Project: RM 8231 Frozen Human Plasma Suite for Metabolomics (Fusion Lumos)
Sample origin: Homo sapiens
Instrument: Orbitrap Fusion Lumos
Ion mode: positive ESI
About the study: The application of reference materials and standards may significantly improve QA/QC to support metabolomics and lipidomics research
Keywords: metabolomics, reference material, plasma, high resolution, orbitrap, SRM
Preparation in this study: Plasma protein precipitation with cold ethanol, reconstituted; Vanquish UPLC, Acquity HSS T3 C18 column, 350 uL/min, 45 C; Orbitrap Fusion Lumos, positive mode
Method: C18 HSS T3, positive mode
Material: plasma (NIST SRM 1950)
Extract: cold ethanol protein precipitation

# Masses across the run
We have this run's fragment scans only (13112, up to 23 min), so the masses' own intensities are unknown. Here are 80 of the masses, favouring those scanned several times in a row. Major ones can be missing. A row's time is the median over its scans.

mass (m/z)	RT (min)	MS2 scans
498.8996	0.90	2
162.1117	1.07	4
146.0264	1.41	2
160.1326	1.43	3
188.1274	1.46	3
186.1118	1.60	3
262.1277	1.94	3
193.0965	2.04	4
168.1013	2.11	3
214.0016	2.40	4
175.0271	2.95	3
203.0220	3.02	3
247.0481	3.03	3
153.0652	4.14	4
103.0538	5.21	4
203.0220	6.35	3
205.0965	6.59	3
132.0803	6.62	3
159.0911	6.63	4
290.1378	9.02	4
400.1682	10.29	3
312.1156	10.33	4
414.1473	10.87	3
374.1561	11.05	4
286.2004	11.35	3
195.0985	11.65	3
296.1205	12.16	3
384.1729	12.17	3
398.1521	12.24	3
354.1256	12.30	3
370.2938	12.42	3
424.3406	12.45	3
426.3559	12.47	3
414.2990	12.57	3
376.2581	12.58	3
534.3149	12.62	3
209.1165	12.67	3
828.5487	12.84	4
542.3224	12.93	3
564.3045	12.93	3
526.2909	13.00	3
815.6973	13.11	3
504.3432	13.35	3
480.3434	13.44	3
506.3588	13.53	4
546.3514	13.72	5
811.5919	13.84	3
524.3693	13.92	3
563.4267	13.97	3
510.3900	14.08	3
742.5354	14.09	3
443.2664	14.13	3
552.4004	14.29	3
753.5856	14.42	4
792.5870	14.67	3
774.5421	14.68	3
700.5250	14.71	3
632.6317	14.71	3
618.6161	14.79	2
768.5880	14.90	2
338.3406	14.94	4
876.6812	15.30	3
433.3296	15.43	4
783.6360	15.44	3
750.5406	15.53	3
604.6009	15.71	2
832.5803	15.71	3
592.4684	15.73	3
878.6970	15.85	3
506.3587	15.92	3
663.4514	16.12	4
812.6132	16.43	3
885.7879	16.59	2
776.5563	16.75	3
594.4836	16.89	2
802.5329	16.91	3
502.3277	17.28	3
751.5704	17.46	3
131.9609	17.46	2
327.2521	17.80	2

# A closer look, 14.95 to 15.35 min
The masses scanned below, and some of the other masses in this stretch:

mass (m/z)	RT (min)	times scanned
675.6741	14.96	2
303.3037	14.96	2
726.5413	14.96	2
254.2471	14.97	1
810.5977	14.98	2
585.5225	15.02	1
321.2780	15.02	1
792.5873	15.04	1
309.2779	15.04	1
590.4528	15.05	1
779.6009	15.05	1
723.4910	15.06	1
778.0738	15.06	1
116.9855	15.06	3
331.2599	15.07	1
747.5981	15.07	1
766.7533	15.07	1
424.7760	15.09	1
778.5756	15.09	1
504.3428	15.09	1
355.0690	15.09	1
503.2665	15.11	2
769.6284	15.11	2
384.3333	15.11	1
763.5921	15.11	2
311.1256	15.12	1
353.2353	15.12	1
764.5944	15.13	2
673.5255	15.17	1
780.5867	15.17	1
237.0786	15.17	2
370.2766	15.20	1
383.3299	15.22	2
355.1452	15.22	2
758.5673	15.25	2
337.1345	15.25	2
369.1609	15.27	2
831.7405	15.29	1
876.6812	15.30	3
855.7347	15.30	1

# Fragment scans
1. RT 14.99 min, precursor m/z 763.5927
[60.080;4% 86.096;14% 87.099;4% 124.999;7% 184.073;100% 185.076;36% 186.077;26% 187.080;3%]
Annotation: Ion formula probably C41H84N2O8P+. Estimated probability 0.68.
Peak assignments: 86.096 C5H12N+; 124.999 C2H6O4P+; 184.073 C5H15NO4P+

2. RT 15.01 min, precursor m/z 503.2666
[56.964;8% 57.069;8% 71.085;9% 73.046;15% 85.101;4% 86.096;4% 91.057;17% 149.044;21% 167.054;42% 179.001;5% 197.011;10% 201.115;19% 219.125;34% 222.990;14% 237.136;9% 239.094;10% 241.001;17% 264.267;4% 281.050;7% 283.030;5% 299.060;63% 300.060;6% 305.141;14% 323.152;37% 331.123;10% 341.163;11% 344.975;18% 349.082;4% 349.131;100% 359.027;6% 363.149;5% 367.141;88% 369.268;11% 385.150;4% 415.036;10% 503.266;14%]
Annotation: By mass alone: 149.044 C5H9O5+, 71.085 C5H11+, 57.069 C4H9+. No formula scored well. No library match.

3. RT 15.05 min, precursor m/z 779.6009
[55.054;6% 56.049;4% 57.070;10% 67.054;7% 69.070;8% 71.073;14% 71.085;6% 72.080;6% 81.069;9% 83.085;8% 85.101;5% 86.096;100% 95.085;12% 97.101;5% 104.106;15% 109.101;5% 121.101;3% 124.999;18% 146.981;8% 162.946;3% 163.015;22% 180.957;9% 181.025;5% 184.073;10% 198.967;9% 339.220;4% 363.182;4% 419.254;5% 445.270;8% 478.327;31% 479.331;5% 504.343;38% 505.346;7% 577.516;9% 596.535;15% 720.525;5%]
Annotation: Likely the lipid SM 38:2;O2 (C43H85N2O6P, [M+Na]+). Another ion of the same compound would help confirm this. Estimated probability 0.79.
Peak assignments: 55.054 C4H7+; 57.070 C4H9+; 67.054 C5H7+; 69.070 C5H9+; 71.085 C5H11+; 72.080 C4H10N+; 81.069 C6H9+; 83.085 C6H11+; 85.101 C6H13+; 86.096 C5H12N+; 95.085 C7H11+; 97.101 C7H13+; 104.106 C5H14NO+; 109.101 C8H13+; 146.981 C2H5NaO4P+; 478.327 C24H49NO6P+; 504.343 C26H51NO6P+; 720.525 C40H76NNaO6P+ (C3H9N lost)

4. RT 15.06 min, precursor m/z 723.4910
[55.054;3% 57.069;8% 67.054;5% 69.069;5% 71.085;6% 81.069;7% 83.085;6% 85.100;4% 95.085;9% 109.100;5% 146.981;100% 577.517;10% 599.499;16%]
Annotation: Ion formula probably C39H73NaO8P+. Another ion of the same compound would help confirm this. Estimated probability 0.73.
Peak assignments: 57.069 C4H9+; 67.054 C5H7+; 69.069 C5H9+; 71.085 C5H11+; 81.069 C6H9+; 83.085 C6H11+; 95.085 C7H11+; 109.100 C8H13+; 146.981 C2H5NaO4P+; 577.517 C37H69O4+ (C2H4NaO4P lost); 599.499 C37H68NaO4+ (C2H5O4P lost)

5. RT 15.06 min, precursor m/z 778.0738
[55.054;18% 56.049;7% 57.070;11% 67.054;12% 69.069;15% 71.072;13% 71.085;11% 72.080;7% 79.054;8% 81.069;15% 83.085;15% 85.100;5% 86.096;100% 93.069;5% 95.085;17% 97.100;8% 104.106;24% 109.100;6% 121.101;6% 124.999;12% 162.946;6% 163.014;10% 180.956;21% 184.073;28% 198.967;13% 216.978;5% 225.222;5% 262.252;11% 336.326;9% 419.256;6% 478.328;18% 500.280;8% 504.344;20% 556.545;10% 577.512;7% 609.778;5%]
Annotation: By mass alone: 121.101 C9H13+, 109.100 C8H13+, 104.106 C5H14NO+, 97.100 C7H13+, 95.085 C7H11+, 93.069 C7H9+, 86.096 C5H12N+, 85.100 C6H13+, 83.085 C6H11+, 81.069 C6H9+, 79.054 C6H7+, 72.080 C4H10N+, 71.085 C5H11+, 69.069 C5H9+, 67.054 C5H7+, 57.070 C4H9+, 56.049 C3H6N+, 55.054 C4H7+. Possible markers: 104.106 (choline). No formula scored well. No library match.

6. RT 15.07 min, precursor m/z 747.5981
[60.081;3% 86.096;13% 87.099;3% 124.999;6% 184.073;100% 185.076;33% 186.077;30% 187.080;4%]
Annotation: Formula candidates: C41H84N2O7P+ 0.68. Top candidate: [M+H]+ of C41H83N2O7P. Under C41H84N2O7P+: assigned product ions: 184.073 C5H15NO4P+, 124.999 C2H6O4P+, 86.096 C5H12N+. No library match.

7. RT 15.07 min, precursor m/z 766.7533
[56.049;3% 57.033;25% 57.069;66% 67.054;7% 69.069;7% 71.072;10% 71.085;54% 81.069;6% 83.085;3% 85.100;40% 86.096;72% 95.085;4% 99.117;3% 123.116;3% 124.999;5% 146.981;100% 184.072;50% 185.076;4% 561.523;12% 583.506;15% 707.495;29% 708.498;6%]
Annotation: By mass alone: 86.096 C5H12N+, 85.100 C6H13+, 81.069 C6H9+, 71.085 C5H11+, 69.069 C5H9+, 67.054 C5H7+, 57.069 C4H9+, 57.033 C3H5O+. No formula scored well. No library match.

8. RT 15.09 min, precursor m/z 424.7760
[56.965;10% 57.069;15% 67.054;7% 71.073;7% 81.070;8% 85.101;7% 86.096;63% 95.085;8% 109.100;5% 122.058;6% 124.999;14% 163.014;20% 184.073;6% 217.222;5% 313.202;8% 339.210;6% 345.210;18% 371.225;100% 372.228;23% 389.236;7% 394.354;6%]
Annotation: By mass alone: 109.100 C8H13+, 95.085 C7H11+, 86.096 C5H12N+, 85.101 C6H13+, 81.070 C6H9+, 67.054 C5H7+, 57.069 C4H9+. No formula scored well. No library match.

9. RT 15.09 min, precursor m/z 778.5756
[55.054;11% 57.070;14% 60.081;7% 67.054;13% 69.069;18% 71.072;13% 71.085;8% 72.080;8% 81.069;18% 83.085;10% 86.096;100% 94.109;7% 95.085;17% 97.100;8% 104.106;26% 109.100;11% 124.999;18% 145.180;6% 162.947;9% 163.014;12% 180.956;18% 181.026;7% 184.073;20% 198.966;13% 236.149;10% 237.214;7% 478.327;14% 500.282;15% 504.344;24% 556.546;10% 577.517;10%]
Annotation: By mass alone: 109.100 C8H13+, 104.106 C5H14NO+, 97.100 C7H13+, 95.085 C7H11+, 86.096 C5H12N+, 83.085 C6H11+, 81.069 C6H9+, 72.080 C4H10N+, 71.085 C5H11+, 69.069 C5H9+, 67.054 C5H7+, 60.081 C3H10N+, 57.070 C4H9+, 55.054 C4H7+. Possible markers: 104.106 (choline). No formula scored well. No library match.

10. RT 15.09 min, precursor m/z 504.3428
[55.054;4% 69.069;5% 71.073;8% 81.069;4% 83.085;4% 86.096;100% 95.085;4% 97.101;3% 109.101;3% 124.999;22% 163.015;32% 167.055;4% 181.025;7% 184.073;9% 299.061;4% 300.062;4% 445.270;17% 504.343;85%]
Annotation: Ion formula probably C26H51NO6P+. Estimated probability 0.84. Likely class: Glycerophospholipids.
Peak assignments: 69.069 C5H9+; 83.085 C6H11+; 86.096 C5H12N+; 95.085 C7H11+; 124.999 C2H6O4P+; 163.015 C5H8O4P+; 181.025 C5H10O5P+; 184.073 C5H15NO4P+; 445.270 C23H42O6P+ (C3H9N lost); 504.343 C26H51NO6P+ precursor

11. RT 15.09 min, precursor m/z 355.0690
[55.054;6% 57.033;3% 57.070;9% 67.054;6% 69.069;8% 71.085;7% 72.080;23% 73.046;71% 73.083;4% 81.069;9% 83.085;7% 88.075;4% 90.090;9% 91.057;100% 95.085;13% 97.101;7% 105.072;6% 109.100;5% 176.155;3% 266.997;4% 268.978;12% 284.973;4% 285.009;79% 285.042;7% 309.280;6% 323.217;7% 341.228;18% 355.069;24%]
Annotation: Likely metal adduct ion. Estimated probability 0.97.

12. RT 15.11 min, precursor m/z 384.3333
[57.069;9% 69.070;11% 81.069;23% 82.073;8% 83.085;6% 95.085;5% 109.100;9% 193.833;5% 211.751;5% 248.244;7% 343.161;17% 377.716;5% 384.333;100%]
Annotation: Ion formula probably C27H43O+. The selected precursor is its M+1 isotope peak. Estimated probability 0.70.

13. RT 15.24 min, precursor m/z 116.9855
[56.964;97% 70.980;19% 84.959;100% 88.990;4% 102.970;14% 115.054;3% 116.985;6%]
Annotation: Likely inorganic or metal-containing ion. Estimated probability 0.80.

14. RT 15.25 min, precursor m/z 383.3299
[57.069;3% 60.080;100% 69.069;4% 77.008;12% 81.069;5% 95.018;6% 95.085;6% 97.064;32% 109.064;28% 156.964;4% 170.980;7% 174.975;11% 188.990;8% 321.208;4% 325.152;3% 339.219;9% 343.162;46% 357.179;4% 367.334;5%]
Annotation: Composition C27H43O+; not identified further. This scan alone may not settle the call. Some main peaks are unassigned, so the spectrum may be mixed.

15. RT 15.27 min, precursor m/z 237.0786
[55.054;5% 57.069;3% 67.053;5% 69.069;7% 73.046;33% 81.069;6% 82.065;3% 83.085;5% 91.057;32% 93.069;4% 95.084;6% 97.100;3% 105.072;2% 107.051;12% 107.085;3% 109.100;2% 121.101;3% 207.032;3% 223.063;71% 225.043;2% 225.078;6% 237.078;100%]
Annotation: Likely siloxane background ion. Estimated probability 0.95.

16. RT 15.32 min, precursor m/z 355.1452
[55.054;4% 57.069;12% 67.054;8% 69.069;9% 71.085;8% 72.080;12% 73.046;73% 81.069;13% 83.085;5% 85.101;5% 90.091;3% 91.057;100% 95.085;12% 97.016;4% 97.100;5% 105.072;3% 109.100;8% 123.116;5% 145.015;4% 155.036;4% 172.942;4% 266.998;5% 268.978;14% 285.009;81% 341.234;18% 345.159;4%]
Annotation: Likely siloxane background ion. Estimated probability 0.95.

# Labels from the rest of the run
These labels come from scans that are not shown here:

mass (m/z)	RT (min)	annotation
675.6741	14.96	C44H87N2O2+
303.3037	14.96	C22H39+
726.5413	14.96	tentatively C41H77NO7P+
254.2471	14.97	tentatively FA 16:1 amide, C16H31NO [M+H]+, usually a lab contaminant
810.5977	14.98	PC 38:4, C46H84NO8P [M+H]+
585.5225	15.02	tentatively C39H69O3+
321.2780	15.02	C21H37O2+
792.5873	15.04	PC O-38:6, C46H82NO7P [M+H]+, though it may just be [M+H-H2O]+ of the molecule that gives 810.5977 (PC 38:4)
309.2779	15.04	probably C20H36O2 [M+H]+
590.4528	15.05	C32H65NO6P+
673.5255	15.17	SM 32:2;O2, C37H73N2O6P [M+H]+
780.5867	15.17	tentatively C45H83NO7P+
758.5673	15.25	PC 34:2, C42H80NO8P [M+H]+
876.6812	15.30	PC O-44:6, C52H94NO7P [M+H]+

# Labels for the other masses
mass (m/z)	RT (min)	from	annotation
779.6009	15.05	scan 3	likely SM 38:2;O2, C43H85N2O6P [M+Na]+
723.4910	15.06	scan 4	tentatively C39H73NaO8P+
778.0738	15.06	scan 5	unassigned
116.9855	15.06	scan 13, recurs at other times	probably an inorganic or metal-containing ion (perhaps background, or a peak's tail)
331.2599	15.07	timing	probably [M+Na]+ of the molecule that gives 309.2779 (C20H36O2)
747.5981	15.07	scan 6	unassigned
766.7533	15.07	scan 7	unassigned
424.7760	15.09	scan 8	unassigned
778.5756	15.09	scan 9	unassigned
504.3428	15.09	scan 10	tentatively C26H51NO6P+
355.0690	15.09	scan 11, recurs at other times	probably a metal adduct ion (perhaps background, or a peak's tail)
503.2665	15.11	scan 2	unassigned
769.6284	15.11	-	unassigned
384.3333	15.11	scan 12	perhaps an isotope peak of C27H43O+
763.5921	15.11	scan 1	tentatively C41H84N2O8P+
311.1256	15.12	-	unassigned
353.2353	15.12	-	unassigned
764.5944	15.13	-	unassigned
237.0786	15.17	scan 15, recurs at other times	probably a siloxane background ion (perhaps background, or a peak's tail)
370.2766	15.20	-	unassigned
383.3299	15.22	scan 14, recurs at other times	probably C27H43O+ (the spectrum may be mixed) (perhaps background, or a peak's tail)
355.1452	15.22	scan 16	probably a siloxane background ion
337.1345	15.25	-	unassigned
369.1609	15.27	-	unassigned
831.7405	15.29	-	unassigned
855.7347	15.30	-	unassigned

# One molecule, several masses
- At 15.04 min, 2 masses probably come from one molecule, C20H36O2: 309.2779 [M+H]+ and 331.2599 [M+Na]+.